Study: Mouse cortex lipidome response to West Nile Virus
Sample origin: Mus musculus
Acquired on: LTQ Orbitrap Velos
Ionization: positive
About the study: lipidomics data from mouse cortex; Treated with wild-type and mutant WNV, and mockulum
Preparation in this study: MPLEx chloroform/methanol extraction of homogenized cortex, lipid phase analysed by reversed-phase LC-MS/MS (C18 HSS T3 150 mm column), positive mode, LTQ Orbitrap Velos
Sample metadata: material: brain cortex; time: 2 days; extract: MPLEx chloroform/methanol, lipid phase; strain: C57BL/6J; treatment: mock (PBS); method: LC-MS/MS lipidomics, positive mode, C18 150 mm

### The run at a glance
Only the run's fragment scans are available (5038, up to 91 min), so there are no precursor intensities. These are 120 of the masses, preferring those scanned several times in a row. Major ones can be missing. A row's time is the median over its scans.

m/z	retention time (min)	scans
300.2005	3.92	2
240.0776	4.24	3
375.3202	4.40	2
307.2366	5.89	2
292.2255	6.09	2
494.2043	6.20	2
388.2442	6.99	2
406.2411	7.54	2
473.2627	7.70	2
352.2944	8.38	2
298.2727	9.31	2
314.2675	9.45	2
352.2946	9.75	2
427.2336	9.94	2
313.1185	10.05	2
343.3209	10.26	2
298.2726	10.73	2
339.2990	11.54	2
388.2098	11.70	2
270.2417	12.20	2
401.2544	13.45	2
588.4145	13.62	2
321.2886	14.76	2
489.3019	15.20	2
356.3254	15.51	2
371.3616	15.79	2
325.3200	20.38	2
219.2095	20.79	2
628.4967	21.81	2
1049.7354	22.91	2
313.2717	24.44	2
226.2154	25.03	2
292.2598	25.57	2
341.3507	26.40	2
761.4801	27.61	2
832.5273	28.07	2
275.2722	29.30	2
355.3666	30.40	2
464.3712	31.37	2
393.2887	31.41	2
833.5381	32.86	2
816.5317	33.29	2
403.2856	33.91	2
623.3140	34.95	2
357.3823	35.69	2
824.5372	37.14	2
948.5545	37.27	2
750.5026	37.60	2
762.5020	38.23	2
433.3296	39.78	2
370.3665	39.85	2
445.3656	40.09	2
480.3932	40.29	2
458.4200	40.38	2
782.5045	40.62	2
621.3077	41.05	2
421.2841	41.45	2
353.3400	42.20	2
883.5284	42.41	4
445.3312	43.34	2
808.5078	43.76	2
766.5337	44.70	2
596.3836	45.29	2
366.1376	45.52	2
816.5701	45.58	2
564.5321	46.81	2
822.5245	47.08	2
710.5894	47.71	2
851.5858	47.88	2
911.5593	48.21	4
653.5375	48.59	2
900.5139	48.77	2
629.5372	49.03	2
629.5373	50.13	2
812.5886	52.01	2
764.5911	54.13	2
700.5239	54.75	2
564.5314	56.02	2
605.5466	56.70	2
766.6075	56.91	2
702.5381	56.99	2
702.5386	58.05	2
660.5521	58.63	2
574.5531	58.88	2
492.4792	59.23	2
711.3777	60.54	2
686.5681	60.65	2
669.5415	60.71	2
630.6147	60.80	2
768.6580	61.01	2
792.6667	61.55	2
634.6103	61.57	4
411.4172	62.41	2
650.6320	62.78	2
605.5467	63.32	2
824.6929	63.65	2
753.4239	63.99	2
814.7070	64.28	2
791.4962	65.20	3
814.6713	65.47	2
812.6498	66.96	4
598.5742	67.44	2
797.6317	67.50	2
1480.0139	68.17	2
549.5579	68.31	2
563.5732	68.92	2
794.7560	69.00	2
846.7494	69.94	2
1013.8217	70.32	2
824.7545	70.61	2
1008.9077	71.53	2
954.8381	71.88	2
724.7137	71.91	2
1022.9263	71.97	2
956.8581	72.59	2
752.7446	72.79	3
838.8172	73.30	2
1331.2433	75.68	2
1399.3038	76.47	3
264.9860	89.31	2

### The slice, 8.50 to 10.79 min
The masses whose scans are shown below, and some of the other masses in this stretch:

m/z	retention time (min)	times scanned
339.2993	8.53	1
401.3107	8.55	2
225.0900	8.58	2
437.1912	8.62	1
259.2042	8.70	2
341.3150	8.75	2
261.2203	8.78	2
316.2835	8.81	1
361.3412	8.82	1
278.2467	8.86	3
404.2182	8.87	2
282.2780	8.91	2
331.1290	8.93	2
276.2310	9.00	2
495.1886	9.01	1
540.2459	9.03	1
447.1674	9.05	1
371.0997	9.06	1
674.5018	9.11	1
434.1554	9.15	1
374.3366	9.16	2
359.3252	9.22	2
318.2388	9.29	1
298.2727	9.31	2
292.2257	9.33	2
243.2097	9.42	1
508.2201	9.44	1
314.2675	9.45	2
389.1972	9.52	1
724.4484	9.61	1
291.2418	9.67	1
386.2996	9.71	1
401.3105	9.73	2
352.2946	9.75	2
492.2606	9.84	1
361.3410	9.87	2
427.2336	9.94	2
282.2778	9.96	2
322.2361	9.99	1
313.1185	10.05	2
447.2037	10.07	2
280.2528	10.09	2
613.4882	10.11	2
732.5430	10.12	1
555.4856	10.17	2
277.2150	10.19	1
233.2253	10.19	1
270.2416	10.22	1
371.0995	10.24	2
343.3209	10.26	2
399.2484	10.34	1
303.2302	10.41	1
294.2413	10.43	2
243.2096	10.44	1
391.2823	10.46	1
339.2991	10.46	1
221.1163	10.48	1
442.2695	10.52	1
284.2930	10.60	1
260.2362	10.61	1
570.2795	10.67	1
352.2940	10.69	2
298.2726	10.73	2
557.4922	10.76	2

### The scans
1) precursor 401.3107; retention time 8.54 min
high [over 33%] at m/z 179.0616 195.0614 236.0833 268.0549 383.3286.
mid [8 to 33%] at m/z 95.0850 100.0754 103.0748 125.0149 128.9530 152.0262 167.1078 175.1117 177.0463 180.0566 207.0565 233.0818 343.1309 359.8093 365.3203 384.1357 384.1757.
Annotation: Small ions: 100.0754 C5H10NO+, 95.0850 C7H11+. Formula: undetermined. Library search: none.

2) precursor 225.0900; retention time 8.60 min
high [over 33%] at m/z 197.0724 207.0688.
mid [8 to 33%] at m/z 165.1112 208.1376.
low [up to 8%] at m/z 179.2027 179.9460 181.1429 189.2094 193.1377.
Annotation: The ion is C15H13O2+. This scan alone may not settle the call. Some main peaks are unassigned, so the spectrum may be mixed.

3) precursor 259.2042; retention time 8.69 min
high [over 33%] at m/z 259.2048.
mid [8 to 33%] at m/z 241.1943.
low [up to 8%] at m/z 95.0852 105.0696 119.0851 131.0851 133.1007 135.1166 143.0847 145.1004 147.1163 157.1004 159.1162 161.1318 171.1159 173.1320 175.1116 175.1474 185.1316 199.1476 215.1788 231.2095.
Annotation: The ion is C18H27O+.
Peak formulas, by exact mass: 259.2048 C18H27O+ precursor; 241.1943 C18H25+; 231.2095 C17H27+; 215.1788 C16H23+; 199.1476 C15H19+; 185.1316 C14H17+; 175.1474 C13H19+; 175.1116 C12H15O+; 173.1320 C13H17+; 171.1159 C13H15+; 161.1318 C12H17+; 159.1162 C12H15+; 157.1004 C12H13+; 147.1163 C11H15+; 145.1004 C11H13+; 143.0847 C11H11+; 135.1166 C10H15+; 133.1007 C10H13+; 131.0851 C10H11+; 119.0851 C9H11+; 105.0696 C8H9+; 95.0852 C7H11+

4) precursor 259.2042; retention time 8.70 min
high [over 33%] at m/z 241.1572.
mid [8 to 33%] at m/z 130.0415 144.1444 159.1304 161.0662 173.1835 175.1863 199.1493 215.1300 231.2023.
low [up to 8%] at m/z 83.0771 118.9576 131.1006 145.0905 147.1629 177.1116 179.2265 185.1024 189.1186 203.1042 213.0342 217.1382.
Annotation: The ion is C18H27O+. This scan alone may not settle the call. Some main peaks are unassigned, so the spectrum may be mixed.

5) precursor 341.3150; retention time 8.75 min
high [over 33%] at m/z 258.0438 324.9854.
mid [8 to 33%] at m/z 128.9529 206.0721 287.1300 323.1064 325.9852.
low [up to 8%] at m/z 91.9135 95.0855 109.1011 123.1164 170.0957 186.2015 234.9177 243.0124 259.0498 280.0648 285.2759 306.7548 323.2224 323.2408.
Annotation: Small ions: 109.1011 C8H13+, 95.0855 C7H11+. Formula: undetermined. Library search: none.

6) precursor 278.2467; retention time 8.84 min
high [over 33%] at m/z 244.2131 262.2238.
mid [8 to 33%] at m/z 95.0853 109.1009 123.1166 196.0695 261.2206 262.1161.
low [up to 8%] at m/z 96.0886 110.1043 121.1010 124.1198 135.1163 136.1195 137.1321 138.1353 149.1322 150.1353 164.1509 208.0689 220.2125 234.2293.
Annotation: The ion is C18H32NO+. This scan alone may not settle the call. Some main peaks are unassigned, so the spectrum may be mixed.

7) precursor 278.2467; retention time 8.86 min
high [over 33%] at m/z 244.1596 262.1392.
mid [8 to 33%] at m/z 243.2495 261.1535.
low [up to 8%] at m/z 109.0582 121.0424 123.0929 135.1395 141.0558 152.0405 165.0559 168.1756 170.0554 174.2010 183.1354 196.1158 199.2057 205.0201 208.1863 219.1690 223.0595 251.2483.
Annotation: The ion is C18H32NO+. This scan alone may not settle the call. Some main peaks are unassigned, so the spectrum may be mixed.

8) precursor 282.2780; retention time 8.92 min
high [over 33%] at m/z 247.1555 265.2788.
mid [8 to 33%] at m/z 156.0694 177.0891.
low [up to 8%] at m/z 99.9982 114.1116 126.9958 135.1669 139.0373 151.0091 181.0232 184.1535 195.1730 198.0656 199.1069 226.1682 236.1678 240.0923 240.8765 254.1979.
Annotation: Ion formula probably C18H36NO+. Some main peaks are unassigned, so the spectrum may be mixed.

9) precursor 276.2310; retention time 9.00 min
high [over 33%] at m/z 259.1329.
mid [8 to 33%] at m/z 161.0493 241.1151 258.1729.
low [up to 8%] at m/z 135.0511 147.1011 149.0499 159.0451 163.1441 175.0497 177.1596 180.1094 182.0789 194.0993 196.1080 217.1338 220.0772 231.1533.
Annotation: The ion is C18H30NO+. This scan alone may not settle the call. Some main peaks are unassigned, so the spectrum may be mixed.

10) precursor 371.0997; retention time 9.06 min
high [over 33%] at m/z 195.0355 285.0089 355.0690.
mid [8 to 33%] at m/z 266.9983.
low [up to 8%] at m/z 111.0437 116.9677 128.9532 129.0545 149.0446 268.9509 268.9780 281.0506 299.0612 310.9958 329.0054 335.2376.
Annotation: Reads as siloxane background ion.

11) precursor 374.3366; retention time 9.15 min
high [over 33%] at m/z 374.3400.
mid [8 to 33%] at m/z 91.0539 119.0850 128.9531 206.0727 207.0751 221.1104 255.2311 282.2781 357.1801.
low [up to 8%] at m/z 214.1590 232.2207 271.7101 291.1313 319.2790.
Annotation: Small ions: 119.0850 C9H11+, 91.0539 C7H7+. Possible markers: 91.0539 (benzyl or tropylium). Formula: undetermined. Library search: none.

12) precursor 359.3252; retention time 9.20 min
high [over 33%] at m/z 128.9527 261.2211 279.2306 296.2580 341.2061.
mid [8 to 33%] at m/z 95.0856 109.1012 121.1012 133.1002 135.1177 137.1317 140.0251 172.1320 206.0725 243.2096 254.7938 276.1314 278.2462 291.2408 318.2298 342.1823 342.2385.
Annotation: Small ions: 137.1317 C10H17+, 133.1002 C10H13+, 121.1012 C9H13+, 109.1012 C8H13+, 95.0856 C7H11+. Formula: undetermined. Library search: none.

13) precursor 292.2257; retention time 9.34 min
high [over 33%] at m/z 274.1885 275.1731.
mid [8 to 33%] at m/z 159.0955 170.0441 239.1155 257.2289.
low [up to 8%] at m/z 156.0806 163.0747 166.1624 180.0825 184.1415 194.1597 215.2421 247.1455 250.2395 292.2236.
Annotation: Ion formula probably C18H30NO2+. Some main peaks are unassigned, so the spectrum may be mixed.

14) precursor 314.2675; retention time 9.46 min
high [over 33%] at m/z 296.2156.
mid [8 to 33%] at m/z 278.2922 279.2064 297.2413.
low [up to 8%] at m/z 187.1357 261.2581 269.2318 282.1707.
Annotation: The ion is C18H36NO3+. This scan alone may not settle the call. Some main peaks are unassigned, so the spectrum may be mixed.

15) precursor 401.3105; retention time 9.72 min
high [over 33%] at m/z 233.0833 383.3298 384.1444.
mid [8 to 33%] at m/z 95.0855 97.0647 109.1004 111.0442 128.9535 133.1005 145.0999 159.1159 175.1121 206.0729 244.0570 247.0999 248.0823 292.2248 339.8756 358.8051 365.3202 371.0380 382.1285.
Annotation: Small ions: 159.1159 C12H15+, 133.1005 C10H13+, 111.0442 C6H7O2+, 109.1004 C8H13+, 97.0647 C6H9O+, 95.0855 C7H11+. Formula: undetermined. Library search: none.

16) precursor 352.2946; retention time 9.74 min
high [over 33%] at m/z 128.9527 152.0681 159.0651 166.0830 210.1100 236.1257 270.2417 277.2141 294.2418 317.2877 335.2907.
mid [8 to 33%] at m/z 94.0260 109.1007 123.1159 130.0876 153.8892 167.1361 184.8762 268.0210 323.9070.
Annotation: Small ions: 123.1159 C9H15+, 109.1007 C8H13+. Formula: undetermined. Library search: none.

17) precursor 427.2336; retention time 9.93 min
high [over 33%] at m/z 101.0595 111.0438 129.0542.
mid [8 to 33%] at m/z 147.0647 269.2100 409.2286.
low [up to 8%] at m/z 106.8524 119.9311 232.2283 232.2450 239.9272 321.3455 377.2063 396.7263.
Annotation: Small ions: 129.0542 C6H9O3+, 111.0438 C6H7O2+, 101.0595 C5H9O2+. Ranked ion formulas (unconfirmed): C19H39O8S+ 0.13. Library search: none.

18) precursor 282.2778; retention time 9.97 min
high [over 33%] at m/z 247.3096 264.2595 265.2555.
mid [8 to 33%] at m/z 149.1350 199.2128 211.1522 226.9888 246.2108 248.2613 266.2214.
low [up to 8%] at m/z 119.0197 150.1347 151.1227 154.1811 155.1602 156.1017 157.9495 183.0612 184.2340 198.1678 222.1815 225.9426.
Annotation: Ion formula probably C18H36NO+. Some main peaks are unassigned, so the spectrum may be mixed.

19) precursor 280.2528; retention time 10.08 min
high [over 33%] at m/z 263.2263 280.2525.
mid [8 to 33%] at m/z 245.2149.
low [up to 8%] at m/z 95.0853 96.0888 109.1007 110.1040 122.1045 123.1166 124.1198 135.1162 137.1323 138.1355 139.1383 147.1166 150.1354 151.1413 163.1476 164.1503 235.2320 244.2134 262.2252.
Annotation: Precursor loses NH3 to 263.2263. Formula: undetermined. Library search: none.

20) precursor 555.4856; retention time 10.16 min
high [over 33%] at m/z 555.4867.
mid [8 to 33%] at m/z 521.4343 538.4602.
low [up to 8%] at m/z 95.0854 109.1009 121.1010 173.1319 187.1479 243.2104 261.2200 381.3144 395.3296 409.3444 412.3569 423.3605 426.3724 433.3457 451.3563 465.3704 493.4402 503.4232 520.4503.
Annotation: Ion formula probably C36H63N2O2+. This scan alone may not settle the call.

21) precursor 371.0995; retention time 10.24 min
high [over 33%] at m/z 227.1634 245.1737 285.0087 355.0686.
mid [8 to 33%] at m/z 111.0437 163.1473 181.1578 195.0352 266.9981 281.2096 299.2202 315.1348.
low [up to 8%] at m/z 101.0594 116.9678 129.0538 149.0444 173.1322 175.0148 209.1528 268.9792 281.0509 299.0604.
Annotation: Small ions: 163.1473 C12H19+, 111.0437 C6H7O2+, 101.0594 C5H9O2+. Formula: undetermined. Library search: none.

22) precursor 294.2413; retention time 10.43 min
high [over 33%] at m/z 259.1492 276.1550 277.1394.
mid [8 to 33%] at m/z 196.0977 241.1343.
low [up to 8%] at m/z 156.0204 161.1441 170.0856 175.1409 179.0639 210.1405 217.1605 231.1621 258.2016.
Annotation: Ion formula probably C18H32NO2+. Some main peaks are unassigned, so the spectrum may be mixed.

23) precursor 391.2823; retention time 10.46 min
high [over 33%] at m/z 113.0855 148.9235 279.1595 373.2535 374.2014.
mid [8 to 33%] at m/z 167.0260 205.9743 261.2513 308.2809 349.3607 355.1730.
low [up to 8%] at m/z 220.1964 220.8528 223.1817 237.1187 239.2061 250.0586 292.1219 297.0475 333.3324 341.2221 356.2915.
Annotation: Ion formula probably C24H39O4+. Some main peaks are unassigned, so the spectrum may be mixed.

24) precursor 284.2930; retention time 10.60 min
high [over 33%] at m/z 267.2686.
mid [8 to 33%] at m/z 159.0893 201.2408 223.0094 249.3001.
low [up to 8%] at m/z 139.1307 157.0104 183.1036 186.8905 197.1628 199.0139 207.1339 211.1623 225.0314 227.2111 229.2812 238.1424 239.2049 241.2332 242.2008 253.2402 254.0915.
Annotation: The ion is C18H38NO+.
Peak formulas, by exact mass: 267.2686 C18H35O+

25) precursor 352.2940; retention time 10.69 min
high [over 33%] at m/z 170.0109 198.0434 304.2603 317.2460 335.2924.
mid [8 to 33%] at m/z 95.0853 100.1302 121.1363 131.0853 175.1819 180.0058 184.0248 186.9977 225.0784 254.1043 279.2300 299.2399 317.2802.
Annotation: Ion formula probably C20H38N3O2+. This scan alone may not settle the call.

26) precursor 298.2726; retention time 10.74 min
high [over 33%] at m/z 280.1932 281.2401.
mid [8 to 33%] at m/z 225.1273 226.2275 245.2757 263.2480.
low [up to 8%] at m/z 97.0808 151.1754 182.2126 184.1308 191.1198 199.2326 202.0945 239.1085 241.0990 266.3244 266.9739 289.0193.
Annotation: The ion is C18H36NO2+. Some main peaks are unassigned, so the spectrum may be mixed.

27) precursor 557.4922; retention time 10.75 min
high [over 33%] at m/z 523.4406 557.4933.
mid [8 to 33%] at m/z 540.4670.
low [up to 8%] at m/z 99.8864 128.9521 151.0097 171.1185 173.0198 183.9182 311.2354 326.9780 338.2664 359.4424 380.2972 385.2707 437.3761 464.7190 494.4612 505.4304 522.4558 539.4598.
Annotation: Precursor loses NH3 to 540.4670, H2O + NH3 to 522.4558. Formula: undetermined. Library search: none.

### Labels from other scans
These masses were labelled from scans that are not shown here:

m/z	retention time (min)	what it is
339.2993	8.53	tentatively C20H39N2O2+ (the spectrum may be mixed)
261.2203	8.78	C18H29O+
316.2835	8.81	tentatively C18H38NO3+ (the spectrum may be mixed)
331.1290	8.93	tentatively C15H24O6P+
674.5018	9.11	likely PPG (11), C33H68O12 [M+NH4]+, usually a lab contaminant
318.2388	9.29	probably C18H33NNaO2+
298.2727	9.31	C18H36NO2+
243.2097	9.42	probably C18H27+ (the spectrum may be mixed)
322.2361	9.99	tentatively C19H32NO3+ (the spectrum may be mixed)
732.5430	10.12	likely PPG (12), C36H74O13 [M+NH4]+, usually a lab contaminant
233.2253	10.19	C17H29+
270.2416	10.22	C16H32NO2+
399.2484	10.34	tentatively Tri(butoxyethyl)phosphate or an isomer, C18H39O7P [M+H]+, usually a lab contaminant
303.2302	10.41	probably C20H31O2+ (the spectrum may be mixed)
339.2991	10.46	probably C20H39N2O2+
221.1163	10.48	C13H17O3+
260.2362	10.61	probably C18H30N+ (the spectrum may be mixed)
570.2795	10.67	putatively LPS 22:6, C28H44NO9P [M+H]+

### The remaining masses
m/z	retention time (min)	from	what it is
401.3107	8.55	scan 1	unknown
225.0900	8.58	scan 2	probably C15H13O2+ (the spectrum may be mixed)
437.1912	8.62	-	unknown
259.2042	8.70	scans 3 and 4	C18H27O+
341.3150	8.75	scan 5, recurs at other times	unknown (perhaps background, or a peak's tail)
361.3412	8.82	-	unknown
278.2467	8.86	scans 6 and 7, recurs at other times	probably C18H32NO+ (the spectrum may be mixed) (perhaps background, or a peak's tail)
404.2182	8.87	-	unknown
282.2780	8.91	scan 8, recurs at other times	tentatively C18H36NO+ (the spectrum may be mixed) (perhaps background, or a peak's tail)
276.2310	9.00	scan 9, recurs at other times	probably C18H30NO+ (the spectrum may be mixed) (perhaps background, or a peak's tail)
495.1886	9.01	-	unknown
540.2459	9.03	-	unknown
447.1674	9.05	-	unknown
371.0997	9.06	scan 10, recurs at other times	probably a siloxane background ion (perhaps background, or a peak's tail)
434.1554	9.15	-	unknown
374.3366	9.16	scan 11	unknown
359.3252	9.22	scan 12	unknown
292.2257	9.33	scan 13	tentatively C18H30NO2+ (the spectrum may be mixed)
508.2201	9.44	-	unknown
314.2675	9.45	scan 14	probably C18H36NO3+ (the spectrum may be mixed)
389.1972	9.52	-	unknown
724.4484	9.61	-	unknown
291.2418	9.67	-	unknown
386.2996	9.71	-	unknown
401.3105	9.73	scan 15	unknown
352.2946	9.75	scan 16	unknown
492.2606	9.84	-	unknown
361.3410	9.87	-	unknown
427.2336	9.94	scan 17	unknown
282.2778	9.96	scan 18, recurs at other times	tentatively C18H36NO+ (the spectrum may be mixed) (perhaps background, or a peak's tail)
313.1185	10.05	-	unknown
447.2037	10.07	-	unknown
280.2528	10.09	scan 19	unknown
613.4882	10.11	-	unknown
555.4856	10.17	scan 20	tentatively C36H63N2O2+
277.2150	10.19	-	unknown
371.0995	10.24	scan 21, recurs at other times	unknown (perhaps background, or a peak's tail)
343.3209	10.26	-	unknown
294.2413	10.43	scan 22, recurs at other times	tentatively C18H32NO2+ (the spectrum may be mixed) (perhaps background, or a peak's tail)
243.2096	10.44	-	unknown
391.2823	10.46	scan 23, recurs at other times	tentatively C24H39O4+ (the spectrum may be mixed) (perhaps background, or a peak's tail)
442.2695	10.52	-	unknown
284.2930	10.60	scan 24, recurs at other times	C18H38NO+ (perhaps background, or a peak's tail)
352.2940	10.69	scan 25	tentatively C20H38N3O2+
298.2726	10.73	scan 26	probably C18H36NO2+ (the spectrum may be mixed)
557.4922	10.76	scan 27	unknown